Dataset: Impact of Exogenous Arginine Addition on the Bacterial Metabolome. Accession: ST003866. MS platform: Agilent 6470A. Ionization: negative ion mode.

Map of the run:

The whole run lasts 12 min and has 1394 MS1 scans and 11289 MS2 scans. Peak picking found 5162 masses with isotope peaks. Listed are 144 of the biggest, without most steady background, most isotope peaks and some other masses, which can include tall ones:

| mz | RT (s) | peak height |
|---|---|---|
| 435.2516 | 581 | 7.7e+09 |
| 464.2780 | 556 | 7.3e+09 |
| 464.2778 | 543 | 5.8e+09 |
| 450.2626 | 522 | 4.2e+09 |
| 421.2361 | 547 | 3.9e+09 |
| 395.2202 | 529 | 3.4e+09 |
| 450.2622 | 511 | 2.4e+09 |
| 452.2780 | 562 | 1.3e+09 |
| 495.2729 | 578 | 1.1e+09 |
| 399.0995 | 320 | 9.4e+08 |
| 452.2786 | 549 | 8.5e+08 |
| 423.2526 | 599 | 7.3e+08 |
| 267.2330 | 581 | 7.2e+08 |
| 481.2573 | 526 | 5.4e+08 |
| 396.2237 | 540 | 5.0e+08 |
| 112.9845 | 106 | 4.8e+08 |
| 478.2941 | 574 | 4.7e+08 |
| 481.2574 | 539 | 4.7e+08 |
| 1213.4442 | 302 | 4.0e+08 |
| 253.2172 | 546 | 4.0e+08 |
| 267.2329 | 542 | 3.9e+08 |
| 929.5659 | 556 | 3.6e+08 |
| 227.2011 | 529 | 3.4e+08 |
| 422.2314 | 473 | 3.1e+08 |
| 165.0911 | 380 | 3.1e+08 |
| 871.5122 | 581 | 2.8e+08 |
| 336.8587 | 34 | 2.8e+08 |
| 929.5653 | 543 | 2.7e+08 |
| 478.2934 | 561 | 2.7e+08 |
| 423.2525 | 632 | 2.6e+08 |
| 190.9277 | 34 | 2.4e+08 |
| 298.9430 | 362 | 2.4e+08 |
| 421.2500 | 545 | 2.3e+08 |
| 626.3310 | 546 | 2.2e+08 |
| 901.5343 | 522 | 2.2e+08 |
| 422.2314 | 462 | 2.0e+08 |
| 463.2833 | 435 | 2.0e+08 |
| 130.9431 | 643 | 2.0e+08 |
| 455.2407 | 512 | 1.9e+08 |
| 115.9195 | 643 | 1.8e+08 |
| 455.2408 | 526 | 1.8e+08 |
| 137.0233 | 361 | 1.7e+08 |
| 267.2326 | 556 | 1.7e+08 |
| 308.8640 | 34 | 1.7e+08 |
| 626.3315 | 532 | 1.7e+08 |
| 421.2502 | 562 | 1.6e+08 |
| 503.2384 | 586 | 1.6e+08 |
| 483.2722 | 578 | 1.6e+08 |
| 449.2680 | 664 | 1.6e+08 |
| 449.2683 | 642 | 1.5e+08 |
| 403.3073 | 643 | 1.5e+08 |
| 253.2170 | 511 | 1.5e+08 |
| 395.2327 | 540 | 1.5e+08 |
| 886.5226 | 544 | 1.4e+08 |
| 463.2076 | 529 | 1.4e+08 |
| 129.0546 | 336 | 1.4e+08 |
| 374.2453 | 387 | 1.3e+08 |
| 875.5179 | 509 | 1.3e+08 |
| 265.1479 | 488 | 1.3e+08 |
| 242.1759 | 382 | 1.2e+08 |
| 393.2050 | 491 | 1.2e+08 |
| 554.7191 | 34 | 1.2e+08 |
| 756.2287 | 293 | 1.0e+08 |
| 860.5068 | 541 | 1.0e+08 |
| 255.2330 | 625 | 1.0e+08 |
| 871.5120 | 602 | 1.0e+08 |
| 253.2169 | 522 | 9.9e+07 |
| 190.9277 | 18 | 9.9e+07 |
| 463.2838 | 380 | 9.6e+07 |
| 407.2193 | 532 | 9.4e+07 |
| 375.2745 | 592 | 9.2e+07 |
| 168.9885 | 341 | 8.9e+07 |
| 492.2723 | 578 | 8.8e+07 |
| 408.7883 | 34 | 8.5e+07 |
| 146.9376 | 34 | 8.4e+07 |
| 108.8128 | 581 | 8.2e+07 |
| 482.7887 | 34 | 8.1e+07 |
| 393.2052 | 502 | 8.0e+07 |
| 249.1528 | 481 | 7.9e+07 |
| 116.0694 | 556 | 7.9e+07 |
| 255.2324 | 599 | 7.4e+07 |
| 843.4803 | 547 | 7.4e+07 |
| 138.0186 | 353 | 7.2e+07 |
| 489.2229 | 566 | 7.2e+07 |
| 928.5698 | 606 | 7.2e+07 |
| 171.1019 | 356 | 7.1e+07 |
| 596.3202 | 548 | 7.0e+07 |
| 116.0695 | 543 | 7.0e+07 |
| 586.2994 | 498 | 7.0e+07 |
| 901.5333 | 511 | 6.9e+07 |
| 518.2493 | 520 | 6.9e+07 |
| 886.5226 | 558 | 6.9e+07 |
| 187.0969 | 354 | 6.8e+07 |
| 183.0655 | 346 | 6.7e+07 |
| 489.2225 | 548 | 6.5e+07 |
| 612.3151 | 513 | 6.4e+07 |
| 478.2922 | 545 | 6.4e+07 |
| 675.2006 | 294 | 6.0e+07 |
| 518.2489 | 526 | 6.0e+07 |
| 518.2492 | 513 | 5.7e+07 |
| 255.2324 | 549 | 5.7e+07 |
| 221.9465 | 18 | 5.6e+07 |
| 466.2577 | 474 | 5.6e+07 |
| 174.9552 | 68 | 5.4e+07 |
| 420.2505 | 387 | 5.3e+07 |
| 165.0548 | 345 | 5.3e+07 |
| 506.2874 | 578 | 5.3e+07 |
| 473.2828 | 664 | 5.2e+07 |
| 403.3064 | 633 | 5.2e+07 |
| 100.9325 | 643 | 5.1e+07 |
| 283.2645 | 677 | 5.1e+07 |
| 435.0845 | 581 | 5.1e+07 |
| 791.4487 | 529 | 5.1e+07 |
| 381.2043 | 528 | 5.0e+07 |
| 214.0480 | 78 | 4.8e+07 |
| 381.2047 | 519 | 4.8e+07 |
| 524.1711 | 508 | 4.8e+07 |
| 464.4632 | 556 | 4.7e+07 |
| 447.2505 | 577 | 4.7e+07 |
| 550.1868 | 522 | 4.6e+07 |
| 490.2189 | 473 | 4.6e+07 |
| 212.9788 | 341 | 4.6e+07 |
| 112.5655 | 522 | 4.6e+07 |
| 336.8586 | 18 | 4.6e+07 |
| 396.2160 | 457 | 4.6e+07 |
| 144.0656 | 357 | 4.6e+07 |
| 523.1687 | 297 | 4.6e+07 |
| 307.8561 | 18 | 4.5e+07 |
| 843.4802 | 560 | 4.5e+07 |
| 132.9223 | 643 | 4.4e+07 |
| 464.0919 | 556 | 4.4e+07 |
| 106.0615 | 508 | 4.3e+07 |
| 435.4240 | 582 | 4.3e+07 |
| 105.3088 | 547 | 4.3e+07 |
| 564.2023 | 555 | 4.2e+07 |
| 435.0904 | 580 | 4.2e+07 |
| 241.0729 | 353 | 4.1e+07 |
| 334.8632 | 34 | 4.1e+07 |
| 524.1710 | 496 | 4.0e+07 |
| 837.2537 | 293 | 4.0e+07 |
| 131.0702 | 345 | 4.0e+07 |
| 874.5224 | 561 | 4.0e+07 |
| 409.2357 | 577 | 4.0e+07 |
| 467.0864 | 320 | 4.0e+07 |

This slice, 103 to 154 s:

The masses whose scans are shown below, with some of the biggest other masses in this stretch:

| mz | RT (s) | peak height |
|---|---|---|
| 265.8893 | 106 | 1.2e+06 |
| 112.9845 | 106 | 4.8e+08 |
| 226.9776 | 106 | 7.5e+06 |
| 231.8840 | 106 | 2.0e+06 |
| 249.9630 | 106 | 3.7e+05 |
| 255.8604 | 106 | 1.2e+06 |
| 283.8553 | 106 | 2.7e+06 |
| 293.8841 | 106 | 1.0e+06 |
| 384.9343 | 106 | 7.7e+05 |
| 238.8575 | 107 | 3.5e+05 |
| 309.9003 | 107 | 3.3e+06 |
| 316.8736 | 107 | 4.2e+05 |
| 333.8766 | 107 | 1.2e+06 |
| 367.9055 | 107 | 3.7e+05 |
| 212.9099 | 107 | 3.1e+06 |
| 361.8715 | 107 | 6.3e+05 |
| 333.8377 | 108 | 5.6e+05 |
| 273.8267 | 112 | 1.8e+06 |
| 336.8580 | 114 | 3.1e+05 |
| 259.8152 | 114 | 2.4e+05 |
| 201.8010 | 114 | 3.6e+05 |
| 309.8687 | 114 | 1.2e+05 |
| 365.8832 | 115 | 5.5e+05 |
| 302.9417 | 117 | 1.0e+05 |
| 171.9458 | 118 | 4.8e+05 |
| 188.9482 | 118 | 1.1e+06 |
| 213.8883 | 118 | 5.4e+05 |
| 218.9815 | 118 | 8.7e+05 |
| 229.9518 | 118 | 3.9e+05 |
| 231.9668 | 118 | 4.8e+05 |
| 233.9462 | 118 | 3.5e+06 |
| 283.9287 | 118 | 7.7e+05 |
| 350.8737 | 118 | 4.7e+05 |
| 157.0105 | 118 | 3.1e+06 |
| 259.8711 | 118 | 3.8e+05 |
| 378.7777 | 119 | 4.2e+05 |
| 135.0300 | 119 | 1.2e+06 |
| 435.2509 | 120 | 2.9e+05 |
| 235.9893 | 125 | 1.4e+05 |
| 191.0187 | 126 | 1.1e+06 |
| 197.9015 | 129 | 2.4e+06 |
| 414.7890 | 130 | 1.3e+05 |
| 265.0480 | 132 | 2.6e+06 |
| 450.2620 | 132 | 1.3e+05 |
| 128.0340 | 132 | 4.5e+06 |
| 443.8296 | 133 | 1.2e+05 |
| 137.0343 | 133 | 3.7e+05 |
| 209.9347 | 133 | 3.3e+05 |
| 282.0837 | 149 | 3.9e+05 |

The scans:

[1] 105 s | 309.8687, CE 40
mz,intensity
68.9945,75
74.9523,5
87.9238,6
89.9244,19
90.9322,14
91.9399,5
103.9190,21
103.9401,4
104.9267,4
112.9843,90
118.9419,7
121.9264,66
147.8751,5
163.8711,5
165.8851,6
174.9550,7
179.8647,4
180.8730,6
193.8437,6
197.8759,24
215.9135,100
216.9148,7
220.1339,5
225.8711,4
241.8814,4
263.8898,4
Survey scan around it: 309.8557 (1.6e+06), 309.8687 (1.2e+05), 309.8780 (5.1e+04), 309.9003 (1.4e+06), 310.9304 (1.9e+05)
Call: Reads as inorganic or metal-containing ion. The spectrum may be mixed.

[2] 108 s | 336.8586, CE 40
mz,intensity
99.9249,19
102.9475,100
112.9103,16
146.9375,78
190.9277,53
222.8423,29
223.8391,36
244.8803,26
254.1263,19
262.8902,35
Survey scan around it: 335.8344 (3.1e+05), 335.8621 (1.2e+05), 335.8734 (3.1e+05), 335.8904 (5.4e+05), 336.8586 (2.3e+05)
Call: Reads as inorganic or metal-containing ion.

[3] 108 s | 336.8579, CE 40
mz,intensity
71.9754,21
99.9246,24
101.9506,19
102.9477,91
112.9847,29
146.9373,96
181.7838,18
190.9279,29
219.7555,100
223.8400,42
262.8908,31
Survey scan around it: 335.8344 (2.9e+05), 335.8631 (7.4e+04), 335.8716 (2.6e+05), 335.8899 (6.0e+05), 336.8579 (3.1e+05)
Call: Reads as inorganic or metal-containing ion.

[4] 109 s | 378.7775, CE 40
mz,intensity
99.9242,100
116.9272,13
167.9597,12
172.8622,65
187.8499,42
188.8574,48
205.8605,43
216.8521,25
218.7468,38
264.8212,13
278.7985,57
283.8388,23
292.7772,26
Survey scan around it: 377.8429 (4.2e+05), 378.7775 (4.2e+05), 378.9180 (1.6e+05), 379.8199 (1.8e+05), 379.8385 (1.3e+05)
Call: Reads as inorganic or metal-containing ion.

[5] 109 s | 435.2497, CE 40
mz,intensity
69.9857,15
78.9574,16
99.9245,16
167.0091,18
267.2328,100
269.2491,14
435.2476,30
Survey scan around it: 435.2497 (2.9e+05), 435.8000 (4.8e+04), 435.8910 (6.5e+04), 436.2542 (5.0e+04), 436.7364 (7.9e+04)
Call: Probably LPA 18:1, C21H41O7P, as [M-H]-. This scan alone may not settle the call.
Fragment ions: 267.2328 = C17H31O2- | 435.2476 = precursor

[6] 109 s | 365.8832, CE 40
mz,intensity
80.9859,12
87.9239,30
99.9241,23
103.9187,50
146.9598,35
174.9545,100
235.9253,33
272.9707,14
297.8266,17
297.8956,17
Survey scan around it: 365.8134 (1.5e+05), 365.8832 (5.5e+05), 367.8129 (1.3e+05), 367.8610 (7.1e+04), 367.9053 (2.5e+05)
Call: Reads as inorganic or metal-containing ion.

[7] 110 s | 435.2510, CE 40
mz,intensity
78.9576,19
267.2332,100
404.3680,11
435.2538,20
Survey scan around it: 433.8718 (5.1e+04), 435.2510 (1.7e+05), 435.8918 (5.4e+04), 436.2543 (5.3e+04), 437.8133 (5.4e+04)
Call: Probably LPA 18:1, C21H41O7P, as [M-H]-. This scan alone may not settle the call.
Fragment ions: 78.9576 = O3P- | 267.2332 = C17H31O2- | 435.2538 = precursor

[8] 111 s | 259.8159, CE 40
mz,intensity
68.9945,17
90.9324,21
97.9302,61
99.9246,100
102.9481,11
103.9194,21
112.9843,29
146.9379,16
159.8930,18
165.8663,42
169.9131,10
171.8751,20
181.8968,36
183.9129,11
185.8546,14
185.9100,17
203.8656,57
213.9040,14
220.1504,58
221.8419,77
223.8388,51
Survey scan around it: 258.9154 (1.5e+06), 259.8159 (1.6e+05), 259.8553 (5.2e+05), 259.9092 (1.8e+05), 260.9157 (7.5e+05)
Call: Reads as inorganic or metal-containing ion. The spectrum may be mixed.

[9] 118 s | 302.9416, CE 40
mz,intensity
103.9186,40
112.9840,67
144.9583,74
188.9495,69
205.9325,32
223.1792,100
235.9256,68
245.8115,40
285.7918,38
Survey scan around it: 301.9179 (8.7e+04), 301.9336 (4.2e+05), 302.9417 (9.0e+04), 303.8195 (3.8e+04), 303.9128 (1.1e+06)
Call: Reads as inorganic or metal-containing ion.

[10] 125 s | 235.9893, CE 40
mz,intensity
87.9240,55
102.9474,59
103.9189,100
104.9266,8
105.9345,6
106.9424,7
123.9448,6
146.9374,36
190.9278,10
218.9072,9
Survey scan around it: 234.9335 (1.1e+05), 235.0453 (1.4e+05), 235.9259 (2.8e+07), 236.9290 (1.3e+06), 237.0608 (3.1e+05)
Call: Reads as inorganic or metal-containing ion. The spectrum may be mixed.

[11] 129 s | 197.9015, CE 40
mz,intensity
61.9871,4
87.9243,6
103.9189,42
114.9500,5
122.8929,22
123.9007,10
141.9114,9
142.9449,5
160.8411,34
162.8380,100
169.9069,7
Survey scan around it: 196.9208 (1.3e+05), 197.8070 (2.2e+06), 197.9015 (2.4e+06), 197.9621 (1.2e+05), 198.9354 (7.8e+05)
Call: Reads as inorganic or metal-containing ion. The spectrum may be mixed.

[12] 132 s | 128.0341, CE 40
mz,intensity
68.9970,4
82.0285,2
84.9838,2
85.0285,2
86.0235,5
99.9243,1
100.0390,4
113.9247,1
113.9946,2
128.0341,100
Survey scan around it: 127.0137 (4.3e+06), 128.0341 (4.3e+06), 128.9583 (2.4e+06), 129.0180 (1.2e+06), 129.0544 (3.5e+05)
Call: The ion is C5H6NO3-.
Fragment ions: 68.9970 = C3HO2- loss of C2H5NO | 82.0285 = C4H4NO- loss of CH2O2 | 85.0285 = C4H5O2- loss of HNCO | 86.0235 = C3H4NO2- loss of C2H2O | 100.0390 = C4H6NO2- loss of CO | 128.0341 = precursor

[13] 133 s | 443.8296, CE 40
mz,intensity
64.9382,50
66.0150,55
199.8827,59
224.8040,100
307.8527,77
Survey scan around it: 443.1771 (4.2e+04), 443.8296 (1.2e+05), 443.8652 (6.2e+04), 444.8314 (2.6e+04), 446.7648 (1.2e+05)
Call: Reads as inorganic or metal-containing ion.

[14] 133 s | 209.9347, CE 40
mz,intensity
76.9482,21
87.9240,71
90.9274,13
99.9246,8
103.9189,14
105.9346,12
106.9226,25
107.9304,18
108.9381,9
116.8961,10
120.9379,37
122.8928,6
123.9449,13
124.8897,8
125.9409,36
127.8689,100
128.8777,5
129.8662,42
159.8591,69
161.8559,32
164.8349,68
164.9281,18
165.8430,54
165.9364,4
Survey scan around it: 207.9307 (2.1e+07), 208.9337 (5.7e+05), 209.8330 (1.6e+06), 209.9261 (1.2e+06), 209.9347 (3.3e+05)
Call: Reads as inorganic or metal-containing ion. The spectrum may be mixed.

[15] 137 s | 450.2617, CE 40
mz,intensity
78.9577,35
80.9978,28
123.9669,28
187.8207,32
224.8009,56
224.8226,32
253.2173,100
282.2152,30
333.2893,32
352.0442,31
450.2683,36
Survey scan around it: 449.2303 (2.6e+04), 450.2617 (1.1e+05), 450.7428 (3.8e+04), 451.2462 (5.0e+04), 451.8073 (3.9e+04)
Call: Probably LPE 16:1, C21H42NO7P, as [M-H]-.

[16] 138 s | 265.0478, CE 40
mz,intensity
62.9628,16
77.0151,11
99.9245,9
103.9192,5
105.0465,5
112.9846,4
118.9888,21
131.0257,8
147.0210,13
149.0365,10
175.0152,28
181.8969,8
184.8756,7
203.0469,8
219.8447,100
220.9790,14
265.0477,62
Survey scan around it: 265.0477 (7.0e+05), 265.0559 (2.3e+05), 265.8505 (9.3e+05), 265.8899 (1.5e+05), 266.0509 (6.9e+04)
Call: Likely formula C9H15O7P ([M-H]-, ion C9H14O7P-).

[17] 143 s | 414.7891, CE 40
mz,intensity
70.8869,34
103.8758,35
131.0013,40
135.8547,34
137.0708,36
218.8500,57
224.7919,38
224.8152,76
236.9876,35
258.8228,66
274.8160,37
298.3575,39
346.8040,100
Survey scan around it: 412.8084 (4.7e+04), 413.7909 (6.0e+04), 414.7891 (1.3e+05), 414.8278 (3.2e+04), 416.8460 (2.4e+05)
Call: Reads as inorganic or metal-containing ion.

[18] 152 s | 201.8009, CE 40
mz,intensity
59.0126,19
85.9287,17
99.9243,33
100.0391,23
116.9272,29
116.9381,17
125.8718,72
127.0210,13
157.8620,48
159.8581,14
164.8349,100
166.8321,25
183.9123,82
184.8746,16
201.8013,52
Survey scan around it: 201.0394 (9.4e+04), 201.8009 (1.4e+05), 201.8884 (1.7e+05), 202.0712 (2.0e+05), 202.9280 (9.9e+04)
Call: Reads as inorganic or metal-containing ion. The spectrum may be mixed.

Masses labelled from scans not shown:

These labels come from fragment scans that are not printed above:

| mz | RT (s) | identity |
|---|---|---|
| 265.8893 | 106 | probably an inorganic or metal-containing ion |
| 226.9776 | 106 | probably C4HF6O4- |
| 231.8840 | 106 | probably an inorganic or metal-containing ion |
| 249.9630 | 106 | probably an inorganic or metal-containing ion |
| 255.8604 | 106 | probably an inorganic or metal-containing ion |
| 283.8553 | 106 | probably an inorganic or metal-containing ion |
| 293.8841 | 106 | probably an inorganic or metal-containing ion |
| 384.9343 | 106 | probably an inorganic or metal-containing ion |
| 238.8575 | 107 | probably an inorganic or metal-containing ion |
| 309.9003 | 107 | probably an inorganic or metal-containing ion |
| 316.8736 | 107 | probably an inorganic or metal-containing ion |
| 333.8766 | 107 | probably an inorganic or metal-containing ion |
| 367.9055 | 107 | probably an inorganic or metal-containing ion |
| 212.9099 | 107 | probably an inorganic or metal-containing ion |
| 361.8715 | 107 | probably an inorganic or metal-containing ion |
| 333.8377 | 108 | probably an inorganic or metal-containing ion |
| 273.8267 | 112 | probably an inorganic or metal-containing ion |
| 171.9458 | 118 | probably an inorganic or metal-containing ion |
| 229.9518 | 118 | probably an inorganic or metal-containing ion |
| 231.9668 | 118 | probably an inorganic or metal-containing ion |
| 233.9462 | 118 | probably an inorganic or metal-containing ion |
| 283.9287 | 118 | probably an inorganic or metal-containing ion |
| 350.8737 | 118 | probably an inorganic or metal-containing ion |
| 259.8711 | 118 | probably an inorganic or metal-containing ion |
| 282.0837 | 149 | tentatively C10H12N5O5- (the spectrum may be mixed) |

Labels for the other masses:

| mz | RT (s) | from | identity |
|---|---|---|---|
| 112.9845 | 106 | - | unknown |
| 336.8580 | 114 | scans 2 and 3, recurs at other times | probably an inorganic or metal-containing ion (perhaps background, or a peak's tail) |
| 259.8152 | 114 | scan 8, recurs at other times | probably an inorganic or metal-containing ion (perhaps background, or a peak's tail) |
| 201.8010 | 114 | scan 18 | probably an inorganic or metal-containing ion |
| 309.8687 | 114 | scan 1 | probably an inorganic or metal-containing ion |
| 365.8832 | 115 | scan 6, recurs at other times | probably an inorganic or metal-containing ion (perhaps background, or a peak's tail) |
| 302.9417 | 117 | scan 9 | probably an inorganic or metal-containing ion |
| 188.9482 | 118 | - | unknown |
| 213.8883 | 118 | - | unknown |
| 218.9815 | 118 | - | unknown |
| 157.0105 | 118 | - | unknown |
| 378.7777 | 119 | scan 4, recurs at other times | probably an inorganic or metal-containing ion (perhaps background, or a peak's tail) |
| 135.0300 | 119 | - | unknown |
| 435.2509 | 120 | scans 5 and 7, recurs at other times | likely LPA 18:1, C21H41O7P [M-H]- (perhaps background, or a peak's tail) |
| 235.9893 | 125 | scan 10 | probably an inorganic or metal-containing ion |
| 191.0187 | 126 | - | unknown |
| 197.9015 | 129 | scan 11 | probably an inorganic or metal-containing ion |
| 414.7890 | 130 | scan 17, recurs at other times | probably an inorganic or metal-containing ion (perhaps background, or a peak's tail) |
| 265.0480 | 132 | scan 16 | probably C9H15O7P [M-H]- |
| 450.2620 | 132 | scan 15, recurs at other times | likely LPE 16:1, C21H42NO7P [M-H]- (perhaps background, or a peak's tail) |
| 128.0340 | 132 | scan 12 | C5H6NO3- |
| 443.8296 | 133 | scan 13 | probably an inorganic or metal-containing ion |
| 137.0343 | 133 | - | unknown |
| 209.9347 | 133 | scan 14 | probably an inorganic or metal-containing ion |